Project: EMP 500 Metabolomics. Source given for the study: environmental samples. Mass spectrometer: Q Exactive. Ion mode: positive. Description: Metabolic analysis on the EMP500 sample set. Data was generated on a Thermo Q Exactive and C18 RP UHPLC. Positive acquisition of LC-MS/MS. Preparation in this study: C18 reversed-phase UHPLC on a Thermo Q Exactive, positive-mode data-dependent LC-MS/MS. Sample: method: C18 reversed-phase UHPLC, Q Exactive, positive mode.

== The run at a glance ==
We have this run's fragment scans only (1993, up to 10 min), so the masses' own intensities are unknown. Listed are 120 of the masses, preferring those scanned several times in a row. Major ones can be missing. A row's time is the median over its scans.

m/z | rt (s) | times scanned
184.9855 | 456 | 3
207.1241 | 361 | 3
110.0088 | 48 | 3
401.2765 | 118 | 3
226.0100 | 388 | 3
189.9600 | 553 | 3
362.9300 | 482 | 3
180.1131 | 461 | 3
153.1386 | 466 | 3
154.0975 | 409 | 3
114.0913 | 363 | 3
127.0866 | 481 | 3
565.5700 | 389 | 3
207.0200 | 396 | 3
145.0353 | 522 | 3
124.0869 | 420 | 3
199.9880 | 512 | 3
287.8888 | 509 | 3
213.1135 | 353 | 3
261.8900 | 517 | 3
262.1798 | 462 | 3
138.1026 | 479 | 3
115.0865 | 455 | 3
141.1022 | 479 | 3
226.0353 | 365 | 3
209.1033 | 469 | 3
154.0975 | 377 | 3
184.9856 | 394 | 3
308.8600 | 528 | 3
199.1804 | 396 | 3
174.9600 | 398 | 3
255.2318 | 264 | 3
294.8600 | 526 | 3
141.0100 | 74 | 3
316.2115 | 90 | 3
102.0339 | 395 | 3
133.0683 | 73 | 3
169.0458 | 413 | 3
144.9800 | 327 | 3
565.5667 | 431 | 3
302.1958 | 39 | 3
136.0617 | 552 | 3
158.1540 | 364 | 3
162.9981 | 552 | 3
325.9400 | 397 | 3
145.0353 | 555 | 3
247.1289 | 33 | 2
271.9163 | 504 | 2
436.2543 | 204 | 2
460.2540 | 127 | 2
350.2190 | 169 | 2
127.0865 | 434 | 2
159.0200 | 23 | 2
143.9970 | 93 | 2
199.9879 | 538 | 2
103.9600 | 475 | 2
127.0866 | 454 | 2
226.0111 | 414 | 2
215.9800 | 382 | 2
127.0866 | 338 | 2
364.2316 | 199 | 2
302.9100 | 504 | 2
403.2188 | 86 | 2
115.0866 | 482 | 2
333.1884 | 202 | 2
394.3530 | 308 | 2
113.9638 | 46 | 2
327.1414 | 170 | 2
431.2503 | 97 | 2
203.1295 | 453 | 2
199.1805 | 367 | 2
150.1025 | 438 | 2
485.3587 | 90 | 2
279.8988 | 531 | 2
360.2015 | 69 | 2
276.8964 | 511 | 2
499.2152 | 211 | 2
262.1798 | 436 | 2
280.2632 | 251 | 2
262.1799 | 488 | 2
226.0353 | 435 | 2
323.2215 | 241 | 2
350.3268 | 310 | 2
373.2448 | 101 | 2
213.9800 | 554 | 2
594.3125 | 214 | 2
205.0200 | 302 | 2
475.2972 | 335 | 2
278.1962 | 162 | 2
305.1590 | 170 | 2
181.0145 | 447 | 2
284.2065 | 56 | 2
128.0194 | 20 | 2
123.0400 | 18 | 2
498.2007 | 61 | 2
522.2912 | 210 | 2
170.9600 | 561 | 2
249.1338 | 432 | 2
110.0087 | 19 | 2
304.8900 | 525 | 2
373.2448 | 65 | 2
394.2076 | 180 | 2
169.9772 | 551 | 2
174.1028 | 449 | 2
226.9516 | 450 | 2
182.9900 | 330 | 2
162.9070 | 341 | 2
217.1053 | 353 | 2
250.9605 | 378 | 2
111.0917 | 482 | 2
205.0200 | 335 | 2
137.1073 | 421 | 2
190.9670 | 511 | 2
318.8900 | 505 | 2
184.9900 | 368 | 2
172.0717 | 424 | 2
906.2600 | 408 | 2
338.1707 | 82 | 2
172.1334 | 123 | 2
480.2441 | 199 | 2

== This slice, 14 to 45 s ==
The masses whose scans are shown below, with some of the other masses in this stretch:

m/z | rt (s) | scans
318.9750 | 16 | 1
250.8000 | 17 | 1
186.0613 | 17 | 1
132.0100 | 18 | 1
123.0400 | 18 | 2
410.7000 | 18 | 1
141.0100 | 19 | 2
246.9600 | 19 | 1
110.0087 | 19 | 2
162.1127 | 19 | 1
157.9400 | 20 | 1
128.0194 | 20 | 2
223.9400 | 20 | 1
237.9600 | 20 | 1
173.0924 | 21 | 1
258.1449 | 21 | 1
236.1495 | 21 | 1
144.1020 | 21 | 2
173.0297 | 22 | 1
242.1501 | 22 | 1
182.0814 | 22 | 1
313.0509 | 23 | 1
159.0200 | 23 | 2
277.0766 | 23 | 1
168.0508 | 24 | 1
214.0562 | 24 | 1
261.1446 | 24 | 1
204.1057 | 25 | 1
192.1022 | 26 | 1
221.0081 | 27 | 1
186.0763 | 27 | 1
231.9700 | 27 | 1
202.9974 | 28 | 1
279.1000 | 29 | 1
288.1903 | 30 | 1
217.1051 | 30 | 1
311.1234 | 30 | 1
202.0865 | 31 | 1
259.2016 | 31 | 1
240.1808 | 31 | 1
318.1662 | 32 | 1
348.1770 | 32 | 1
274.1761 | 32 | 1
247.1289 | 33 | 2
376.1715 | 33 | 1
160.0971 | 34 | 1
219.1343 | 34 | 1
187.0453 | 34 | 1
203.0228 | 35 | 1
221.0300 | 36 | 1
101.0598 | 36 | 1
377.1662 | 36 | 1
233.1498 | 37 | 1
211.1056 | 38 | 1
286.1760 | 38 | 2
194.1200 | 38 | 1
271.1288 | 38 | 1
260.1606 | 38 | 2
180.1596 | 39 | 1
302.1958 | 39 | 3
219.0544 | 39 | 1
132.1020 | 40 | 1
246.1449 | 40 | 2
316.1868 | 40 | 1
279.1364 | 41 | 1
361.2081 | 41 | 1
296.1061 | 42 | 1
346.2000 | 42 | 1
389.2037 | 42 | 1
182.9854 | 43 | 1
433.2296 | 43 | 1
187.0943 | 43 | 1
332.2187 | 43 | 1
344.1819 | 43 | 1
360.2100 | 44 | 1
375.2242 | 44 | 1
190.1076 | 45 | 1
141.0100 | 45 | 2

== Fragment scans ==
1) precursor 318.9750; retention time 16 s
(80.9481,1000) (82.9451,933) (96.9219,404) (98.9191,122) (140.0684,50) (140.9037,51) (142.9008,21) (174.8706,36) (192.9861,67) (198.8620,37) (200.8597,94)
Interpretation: Reads as inorganic or metal-containing ion.

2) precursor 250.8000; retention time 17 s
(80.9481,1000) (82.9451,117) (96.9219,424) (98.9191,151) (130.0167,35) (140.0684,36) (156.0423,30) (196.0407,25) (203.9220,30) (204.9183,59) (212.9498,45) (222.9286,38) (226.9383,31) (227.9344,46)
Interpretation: Reads as inorganic or metal-containing ion.

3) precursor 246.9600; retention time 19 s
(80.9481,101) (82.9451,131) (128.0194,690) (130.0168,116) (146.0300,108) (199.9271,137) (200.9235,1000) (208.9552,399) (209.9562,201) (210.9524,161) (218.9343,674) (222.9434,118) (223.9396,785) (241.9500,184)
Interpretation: Reads as inorganic or metal-containing ion.

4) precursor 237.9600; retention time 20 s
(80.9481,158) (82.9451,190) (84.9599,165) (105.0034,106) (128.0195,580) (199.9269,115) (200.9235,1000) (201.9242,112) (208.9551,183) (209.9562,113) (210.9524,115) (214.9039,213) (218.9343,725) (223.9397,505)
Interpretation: Reads as inorganic or metal-containing ion.

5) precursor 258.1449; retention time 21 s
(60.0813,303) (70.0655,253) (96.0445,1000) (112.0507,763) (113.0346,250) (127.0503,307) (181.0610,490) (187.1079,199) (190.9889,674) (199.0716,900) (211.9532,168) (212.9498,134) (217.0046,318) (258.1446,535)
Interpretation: Losses from the precursor: C3H9N to 199.0716. Fragments with one fitting formula: 127.0503 C5H7N2O2+, 113.0346 C4H5N2O2+, 112.0507 C4H6N3O+, 70.0655 C4H8N+, 60.0813 C3H10N+. Possible markers: 70.0655 (proline immonium).

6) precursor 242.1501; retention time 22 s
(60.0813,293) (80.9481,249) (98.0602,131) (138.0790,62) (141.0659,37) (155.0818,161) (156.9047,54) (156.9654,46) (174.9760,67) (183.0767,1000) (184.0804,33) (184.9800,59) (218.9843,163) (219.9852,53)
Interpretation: Formula candidates: C11H20N3O3+ 0.25. Losses from the precursor: C3H9N to 183.0767. Fragments with one fitting formula: 60.0813 C3H10N+.

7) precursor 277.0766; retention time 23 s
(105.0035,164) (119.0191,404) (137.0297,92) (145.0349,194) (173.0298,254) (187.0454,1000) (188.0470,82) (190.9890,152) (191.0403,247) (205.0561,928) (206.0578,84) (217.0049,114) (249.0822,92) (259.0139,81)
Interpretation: Losses from the precursor: C5H8O4 to 145.0349.

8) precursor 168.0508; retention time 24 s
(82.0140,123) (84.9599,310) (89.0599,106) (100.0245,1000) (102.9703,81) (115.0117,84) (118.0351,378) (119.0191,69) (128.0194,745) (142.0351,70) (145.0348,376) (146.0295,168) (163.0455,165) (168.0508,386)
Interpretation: Fragments with one fitting formula: 89.0599 C4H9O2+.

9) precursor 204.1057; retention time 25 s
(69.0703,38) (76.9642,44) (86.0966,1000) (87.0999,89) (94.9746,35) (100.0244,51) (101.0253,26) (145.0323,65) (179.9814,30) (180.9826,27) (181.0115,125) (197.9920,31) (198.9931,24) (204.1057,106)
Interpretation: Tentative composition C9H18NO2S+.
Peaks: 204.1057 C9H18NO2S+ precursor; 145.0323 C6H9O2S+; 86.0966 C5H12N+

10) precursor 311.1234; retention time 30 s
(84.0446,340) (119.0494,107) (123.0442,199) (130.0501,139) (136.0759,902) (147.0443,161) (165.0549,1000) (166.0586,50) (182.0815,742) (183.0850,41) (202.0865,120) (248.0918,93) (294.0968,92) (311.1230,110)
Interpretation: Level 2: Glutamyltyrosine | C14H18N2O6 | [M+H]+ | C(N)(CCC(O)=NC(Cc1ccc(O)cc1)C(=O)O)C(=O)O. Belongs to Carboxylic acids and derivatives.
Peaks: 311.1230 C14H19N2O6+ precursor; 294.0968 C14H16NO6+; 248.0918 C13H14NO4+; 202.0865 C12H12NO2+; 182.0815 C9H12NO3+; 165.0549 C9H9O3+; 147.0443 C9H7O2+; 136.0759 C8H10NO+ tyrosine immonium; 130.0501 C5H8NO3+; 123.0442 C7H7O2+; 119.0494 C8H7O+; 84.0446 C4H6NO+

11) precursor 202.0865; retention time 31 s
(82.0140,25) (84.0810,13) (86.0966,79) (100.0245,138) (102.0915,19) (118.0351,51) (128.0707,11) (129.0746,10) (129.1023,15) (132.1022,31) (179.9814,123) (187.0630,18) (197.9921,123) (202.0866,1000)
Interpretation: Tentative composition C12H12NO2+. Possibly formed in the source.

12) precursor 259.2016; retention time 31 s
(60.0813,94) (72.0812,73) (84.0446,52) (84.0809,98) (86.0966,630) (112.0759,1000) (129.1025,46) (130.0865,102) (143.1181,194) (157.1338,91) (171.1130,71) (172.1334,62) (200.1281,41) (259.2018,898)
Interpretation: The ion is C13H27N2O3+.
Peaks: 259.2018 C13H27N2O3+ precursor; 200.1281 C10H18NO3+; 172.1334 C9H18NO2+; 171.1130 C8H15N2O2+; 157.1338 C8H17N2O+; 143.1181 C7H15N2O+; 130.0865 C6H12NO2+; 129.1025 C6H13N2O+; 112.0759 C6H10NO+; 86.0966 C5H12N+; 84.0809 C5H10N+; 84.0446 C4H6NO+; 72.0812 C4H10N+; 60.0813 C3H10N+

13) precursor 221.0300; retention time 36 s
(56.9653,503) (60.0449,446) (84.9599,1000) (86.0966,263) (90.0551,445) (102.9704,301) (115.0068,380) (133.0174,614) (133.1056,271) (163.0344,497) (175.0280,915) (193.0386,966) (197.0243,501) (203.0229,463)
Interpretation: Not annotated.

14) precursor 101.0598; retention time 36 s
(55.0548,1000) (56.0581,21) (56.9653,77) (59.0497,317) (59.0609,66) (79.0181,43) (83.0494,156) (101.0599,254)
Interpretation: C5H9O2+; most likely C5H8O2 as [M+H]+. No structure assigned. Likely class: Lactones.
Possible structures for C5H8O2 [M+H]+ (probability): 5-valerolactone, O=C1CCCCO1 (35%); pent-2-enoic acid, CCC=CC(=O)O (9%); 4-ethyloxetan-2-one, CCC1CC(=O)O1 (5%); something else (51%)
Peaks: 101.0599 C5H9O2+ precursor; 83.0494 C5H7O+; 59.0497 C3H7O+; 55.0548 C4H7+

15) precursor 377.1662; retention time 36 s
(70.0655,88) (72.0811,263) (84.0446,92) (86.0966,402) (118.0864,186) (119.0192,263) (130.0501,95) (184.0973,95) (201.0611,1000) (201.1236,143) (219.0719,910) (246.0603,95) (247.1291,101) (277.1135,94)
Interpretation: Tentative composition C14H25N4O8+. This scan alone may not settle the call.
Peaks: 277.1135 C9H17N4O6+; 247.1291 C10H19N2O5+; 246.0603 C9H12NO7+; 219.0719 C6H11N4O5+; 201.1236 C9H17N2O3+; 184.0973 C9H14NO3+; 130.0501 C5H8NO3+; 118.0864 C5H12NO2+; 86.0966 C5H12N+; 84.0446 C4H6NO+; 72.0811 C4H10N+; 70.0655 C4H8N+

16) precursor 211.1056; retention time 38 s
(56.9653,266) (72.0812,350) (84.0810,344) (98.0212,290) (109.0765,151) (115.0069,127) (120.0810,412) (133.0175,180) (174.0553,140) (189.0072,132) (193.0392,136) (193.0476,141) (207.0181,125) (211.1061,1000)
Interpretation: The ion is C8H16N2NaO3+. Another ion of the same compound would help confirm this.

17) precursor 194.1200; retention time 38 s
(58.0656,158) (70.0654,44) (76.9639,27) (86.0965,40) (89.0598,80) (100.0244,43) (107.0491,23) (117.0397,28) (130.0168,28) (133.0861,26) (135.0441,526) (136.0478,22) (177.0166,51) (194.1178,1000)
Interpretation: C11H16NO2+; most likely C11H15NO2 as [M+H]+. No structure assigned.
Possible structures for C11H15NO2 [M+H]+ (probability): Butyl 4-aminobenzoate, CCCCOC(=O)c1ccc(N)cc1 (20%); pentyl pyridine-4-carboxylate, CCCCCOC(=O)c1ccncc1 (4%); something else (76%)
Peaks: 194.1178 C11H16NO2+ precursor; 135.0441 C8H7O2+; 107.0491 C7H7O+; 86.0965 C5H12N+; 70.0654 C4H8N+; 58.0656 C3H8N+

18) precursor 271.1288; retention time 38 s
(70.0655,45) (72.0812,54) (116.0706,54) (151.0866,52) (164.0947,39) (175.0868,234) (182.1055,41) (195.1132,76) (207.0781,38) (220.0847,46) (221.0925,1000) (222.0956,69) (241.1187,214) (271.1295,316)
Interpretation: C12H19N2O5+; most likely C12H18N2O5 as [M+H]+. No structure assigned.
Peaks: 271.1295 C12H19N2O5+ precursor; 241.1187 C11H17N2O4+; 221.0925 C11H13N2O3+; 195.1132 C10H15N2O2+; 175.0868 C10H11N2O+; 151.0866 C8H11N2O+; 116.0706 C5H10NO2+; 72.0812 C4H10N+; 70.0655 C4H8N+

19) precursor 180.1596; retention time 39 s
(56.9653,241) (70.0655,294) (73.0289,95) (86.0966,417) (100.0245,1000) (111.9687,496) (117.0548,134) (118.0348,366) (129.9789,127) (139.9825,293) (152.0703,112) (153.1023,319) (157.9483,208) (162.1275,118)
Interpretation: Reads as inorganic or metal-containing ion. This scan alone may not settle the call.

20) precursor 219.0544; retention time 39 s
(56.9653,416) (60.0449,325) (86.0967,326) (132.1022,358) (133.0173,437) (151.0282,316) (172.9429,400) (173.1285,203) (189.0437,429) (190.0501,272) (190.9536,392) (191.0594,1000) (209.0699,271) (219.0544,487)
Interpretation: Formula candidates: C6H11N4O3S+ 0.24. Losses from the precursor: CO to 191.0594, CH2O to 189.0437. Fragments with one fitting formula: 86.0967 C5H12N+, 60.0449 C2H6NO+. Possible markers: 86.0967 (leucine or isoleucine immonium).

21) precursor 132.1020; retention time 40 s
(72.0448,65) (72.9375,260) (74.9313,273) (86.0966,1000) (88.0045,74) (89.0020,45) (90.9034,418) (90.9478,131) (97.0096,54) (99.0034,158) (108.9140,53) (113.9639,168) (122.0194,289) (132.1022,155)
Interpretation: C6H14NO2+; most likely C6H13NO2 as [M+H]+. No structure assigned. Some main peaks are unassigned, so the spectrum may be mixed.

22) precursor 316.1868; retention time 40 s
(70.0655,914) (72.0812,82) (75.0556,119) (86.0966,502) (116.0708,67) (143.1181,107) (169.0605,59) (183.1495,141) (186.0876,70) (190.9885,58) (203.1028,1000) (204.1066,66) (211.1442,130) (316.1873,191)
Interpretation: C14H26N3O5+; most likely C14H25N3O5 as [M+H]+. No structure assigned.
Peaks: 316.1873 C14H26N3O5+ precursor; 211.1442 C11H19N2O2+; 203.1028 C8H15N2O4+; 186.0876 C7H12N3O3+; 183.1495 C10H19N2O+; 169.0605 C7H9N2O3+; 143.1181 C7H15N2O+; 116.0708 C5H10NO2+; 86.0966 C5H12N+; 75.0556 C2H7N2O+; 72.0812 C4H10N+; 70.0655 C4H8N+

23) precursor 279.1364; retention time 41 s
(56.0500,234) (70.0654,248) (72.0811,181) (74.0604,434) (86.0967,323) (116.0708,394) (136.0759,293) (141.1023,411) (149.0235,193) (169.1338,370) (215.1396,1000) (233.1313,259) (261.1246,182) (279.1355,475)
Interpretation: C11H23N2O4S+; most likely C11H22N2O4S as [M+H]+. No structure assigned. Likely class: Carboxylic acids and derivatives.
Possible structures for C11H22N2O4S [M+H]+ (probability): CCC(C)C(NC(=O)C(N)CCS(C)=O)C(=O)O (in silico) (6%); CC(C)CC(NC(=O)C(N)CCS(C)=O)C(=O)O (in silico) (5%); Ile-Met(O), CCC(C)C(N)C(=O)NC(CC[S+](C)[O-])C(=O)O (3%); something else (86%)
Peaks: 279.1355 C11H23N2O4S+ precursor; 233.1313 C10H21N2O2S+; 215.1396 C10H19N2O3+; 169.1338 C9H17N2O+; 149.0235 C8H5O3+; 141.1023 C7H13N2O+; 136.0759 C8H10NO+; 116.0708 C5H10NO2+; 86.0967 C5H12N+; 74.0604 C3H8NO+; 72.0811 C4H10N+; 70.0654 C4H8N+; 56.0500 C3H6N+

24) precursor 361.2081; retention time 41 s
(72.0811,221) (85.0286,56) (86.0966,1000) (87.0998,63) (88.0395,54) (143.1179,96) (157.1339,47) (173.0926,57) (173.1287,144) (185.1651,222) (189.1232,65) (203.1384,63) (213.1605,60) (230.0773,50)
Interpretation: C15H29N4O6+; most likely C15H28N4O6 as [M+H]+. No structure assigned.
Peaks: 230.0773 C8H12N3O5+; 213.1605 C11H21N2O2+; 203.1384 C9H19N2O3+; 189.1232 C8H17N2O3+; 185.1651 C10H21N2O+; 173.1287 C8H17N2O2+; 173.0926 C7H13N2O3+; 157.1339 C8H17N2O+; 143.1179 C7H15N2O+; 88.0395 C3H6NO2+; 86.0966 C5H12N+; 85.0286 C4H5O2+; 72.0811 C4H10N+

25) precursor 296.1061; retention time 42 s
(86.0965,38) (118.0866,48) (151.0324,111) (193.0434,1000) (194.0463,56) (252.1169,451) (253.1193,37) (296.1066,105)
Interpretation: Formula candidates: C13H18N3O3S+ 0.87. If right, neutral C13H17N3O3S, [M+H]+. Under C13H18N3O3S+: fragment formulas: 252.1169 C12H18N3OS+, 193.0434 C9H9N2OS+, 151.0324 C7H7N2S+, 118.0866 C5H12NO2+. Losses from the precursor: CO2 to 252.1169.

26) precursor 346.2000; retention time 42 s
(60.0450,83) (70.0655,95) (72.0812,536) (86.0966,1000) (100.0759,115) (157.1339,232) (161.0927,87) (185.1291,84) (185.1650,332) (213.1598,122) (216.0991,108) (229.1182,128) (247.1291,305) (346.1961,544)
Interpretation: C15H28N3O6+; most likely C15H27N3O6 as [M+H]+. No structure assigned. Likely class: Polypeptides.
Possible structures for C15H27N3O6 [M+H]+ (probability): Val-Leu-Asp, CC(C)CC(NC(=O)C(N)C(C)C)C(=O)NC(CC(=O)O)C(=O)O (11%); Val-Ile-Asp, CCC(C)C(NC(=O)C(N)C(C)C)C(=O)NC(CC(=O)O)C(=O)O (5%); Leu-Val-Asp, CC(C)CC(N)C(=O)NC(C(=O)NC(CC(=O)O)C(=O)O)C(C)C (3%); something else (81%)
Peaks: 346.1961 C15H28N3O6+ precursor; 247.1291 C10H19N2O5+; 229.1182 C10H17N2O4+; 216.0991 C8H14N3O4+; 213.1598 C11H21N2O2+; 185.1650 C10H21N2O+; 185.1291 C9H17N2O2+; 161.0927 C6H13N2O3+; 157.1339 C8H17N2O+; 100.0759 C5H10NO+; 86.0966 C5H12N+; 72.0812 C4H10N+; 70.0655 C4H8N+; 60.0450 C2H6NO+

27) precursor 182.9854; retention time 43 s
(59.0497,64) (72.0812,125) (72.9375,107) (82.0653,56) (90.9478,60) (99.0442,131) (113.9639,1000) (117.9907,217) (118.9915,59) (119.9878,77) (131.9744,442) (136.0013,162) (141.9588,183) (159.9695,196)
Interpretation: Probably not a sample metabolite as such: iron adduct ion, FeC5H7N2O2+. This scan alone may not settle the call.

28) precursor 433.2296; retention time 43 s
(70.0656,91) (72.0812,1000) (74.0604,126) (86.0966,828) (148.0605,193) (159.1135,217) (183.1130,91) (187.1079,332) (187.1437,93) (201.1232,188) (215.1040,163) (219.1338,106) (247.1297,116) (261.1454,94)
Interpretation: C18H33N4O8+; most likely C18H32N4O8 as [M+H]+. No structure assigned. Likely class: Polypeptides. This scan alone may not settle the call.
Peaks: 261.1454 C11H21N2O5+; 247.1297 C10H19N2O5+; 219.1338 C9H19N2O4+; 215.1040 C9H15N2O4+; 201.1232 C9H17N2O3+; 187.1437 C9H19N2O2+; 187.1079 C8H15N2O3+; 183.1130 C9H15N2O2+; 159.1135 C7H15N2O2+; 148.0605 C5H10NO4+; 86.0966 C5H12N+; 74.0604 C3H8NO+; 72.0812 C4H10N+; 70.0656 C4H8N+

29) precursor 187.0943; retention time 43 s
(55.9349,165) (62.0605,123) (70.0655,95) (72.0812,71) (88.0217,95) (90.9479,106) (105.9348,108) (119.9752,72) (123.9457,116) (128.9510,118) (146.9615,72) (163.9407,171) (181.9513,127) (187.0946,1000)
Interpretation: Fragments with one fitting formula: 70.0655 C4H8N+, 62.0605 C2H8NO+. Possible markers: 70.0655 (proline immonium).

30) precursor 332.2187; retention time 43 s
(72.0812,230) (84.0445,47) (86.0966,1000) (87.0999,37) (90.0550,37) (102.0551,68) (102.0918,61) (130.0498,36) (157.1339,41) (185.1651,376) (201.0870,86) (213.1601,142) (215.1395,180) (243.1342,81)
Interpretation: [M+H]+ of C15H29N3O5; a weak lead is Leu-Val-Thr, CC(C)CC(N)C(=O)NC(C(=O)NC(C(=O)O)C(C)O)C(C)C or something close to it. Likely class: Polypeptides.
Possible structures for C15H29N3O5 [M+H]+ (probability): Leu-Val-Thr, CC(C)CC(N)C(=O)NC(C(=O)NC(C(=O)O)C(C)O)C(C)C (9%); Val-Leu-Thr, CC(C)CC(NC(=O)C(N)C(C)C)C(=O)NC(C(=O)O)C(C)O (5%); Ile-Val-Thr, CCC(C)C(N)C(=O)NC(C(=O)NC(C(=O)O)C(C)O)C(C)C (4%); something else (82%)
Peaks: 243.1342 C11H19N2O4+; 215.1395 C10H19N2O3+; 213.1601 C11H21N2O2+; 201.0870 C8H13N2O4+; 185.1651 C10H21N2O+; 157.1339 C8H17N2O+; 102.0918 C5H12NO+; 102.0551 C4H8NO2+; 86.0966 C5H12N+; 84.0445 C4H6NO+; 72.0812 C4H10N+

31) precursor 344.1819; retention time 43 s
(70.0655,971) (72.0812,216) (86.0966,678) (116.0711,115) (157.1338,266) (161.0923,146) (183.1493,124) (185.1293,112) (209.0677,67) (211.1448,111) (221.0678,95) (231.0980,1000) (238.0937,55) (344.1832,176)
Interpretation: C15H26N3O6+; most likely C15H25N3O6 as [M+H]+. No structure assigned.
Possible structures for C15H25N3O6 [M+H]+ (probability): Leu-Pro-Asp, CC(C)CC(N)C(=O)N1CCCC1C(=O)NC(CC(=O)O)C(=O)O (28%); Ile-Pro-Asp, CCC(C)C(N)C(=O)N1CCCC1C(=O)NC(CC(=O)O)C(=O)O (9%); something else (63%)
Peaks: 344.1832 C15H26N3O6+ precursor; 231.0980 C9H15N2O5+; 211.1448 C11H19N2O2+; 185.1293 C9H17N2O2+; 183.1493 C10H19N2O+; 161.0923 C6H13N2O3+; 157.1338 C8H17N2O+; 116.0711 C5H10NO2+; 86.0966 C5H12N+; 72.0812 C4H10N+; 70.0655 C4H8N+

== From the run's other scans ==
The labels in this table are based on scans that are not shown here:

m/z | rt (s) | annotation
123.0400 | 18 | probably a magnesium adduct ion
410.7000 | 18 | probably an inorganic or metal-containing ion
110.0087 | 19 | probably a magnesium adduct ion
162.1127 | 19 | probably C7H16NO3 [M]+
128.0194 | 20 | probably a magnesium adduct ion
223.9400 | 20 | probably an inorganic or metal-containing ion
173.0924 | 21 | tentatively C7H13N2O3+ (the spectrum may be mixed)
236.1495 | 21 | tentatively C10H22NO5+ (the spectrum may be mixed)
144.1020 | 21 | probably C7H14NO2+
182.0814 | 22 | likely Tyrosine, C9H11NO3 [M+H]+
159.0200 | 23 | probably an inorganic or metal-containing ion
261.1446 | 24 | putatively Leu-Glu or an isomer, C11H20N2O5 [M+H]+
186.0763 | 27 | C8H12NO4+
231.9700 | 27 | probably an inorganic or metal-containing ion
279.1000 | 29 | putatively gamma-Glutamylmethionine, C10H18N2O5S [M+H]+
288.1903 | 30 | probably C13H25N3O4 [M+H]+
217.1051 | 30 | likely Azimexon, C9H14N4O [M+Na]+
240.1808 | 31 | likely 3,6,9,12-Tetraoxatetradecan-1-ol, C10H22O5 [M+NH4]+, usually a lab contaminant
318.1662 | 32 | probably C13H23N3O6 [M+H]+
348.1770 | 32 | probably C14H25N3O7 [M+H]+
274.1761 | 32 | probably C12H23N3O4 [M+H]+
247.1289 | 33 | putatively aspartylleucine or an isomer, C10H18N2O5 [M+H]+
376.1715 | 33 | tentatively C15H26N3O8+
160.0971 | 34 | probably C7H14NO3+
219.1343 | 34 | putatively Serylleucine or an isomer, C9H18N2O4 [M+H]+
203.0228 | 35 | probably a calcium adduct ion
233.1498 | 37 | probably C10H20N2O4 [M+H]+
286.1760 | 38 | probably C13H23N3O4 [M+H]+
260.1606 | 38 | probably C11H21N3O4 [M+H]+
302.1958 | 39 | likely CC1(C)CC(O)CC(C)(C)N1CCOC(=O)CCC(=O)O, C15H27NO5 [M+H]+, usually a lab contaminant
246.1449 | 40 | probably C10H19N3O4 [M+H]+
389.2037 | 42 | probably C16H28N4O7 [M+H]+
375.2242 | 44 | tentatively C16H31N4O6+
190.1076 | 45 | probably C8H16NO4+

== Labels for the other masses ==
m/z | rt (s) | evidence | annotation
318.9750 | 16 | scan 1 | probably an inorganic or metal-containing ion
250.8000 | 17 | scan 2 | probably an inorganic or metal-containing ion
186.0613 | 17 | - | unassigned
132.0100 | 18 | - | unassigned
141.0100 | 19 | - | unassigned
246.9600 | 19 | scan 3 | probably an inorganic or metal-containing ion
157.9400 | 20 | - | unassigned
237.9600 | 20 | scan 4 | probably an inorganic or metal-containing ion
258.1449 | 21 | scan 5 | unassigned
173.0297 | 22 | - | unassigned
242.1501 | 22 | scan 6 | unassigned
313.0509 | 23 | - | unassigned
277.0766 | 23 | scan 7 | unassigned
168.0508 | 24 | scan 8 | unassigned
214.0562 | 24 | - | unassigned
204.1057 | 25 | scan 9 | tentatively C9H18NO2S+
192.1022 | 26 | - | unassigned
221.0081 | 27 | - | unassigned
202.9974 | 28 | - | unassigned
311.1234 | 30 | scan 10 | putatively Glutamyltyrosine, C14H18N2O6 [M+H]+
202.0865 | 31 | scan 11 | tentatively C12H12NO2+
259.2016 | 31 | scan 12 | C13H27N2O3+
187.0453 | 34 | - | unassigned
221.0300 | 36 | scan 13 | unassigned
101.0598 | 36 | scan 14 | probably C5H8O2 [M+H]+
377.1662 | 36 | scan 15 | tentatively C14H25N4O8+
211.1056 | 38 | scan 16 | probably C8H16N2NaO3+
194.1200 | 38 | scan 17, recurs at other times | probably C11H15NO2 [M+H]+ (perhaps background, or a peak's tail)
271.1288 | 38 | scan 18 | probably C12H18N2O5 [M+H]+
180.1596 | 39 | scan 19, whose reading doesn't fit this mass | unassigned
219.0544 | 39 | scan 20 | unassigned
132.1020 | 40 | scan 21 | probably C6H13NO2 [M+H]+ (the spectrum may be mixed)
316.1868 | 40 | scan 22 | probably C14H25N3O5 [M+H]+
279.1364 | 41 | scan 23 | probably C11H22N2O4S [M+H]+
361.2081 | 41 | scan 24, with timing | probably [M+NH4]+ of the molecule that gives 344.1819 (C15H25N3O6)
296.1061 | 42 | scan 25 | unassigned
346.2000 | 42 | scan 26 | probably C15H27N3O6 [M+H]+
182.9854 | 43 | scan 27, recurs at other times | probably an iron adduct ion (perhaps background, or a peak's tail)
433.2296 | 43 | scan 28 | probably C18H32N4O8 [M+H]+
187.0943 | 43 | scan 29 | unassigned
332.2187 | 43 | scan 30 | tentatively Leu-Val-Thr or an isomer, C15H29N3O5 [M+H]+
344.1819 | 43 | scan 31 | probably C15H25N3O6 [M+H]+
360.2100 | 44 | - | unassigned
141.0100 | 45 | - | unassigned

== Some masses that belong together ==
- At 43 s, 2 masses probably come from one molecule, C15H25N3O6: 344.1819 [M+H]+ and 361.2081 [M+NH4]+.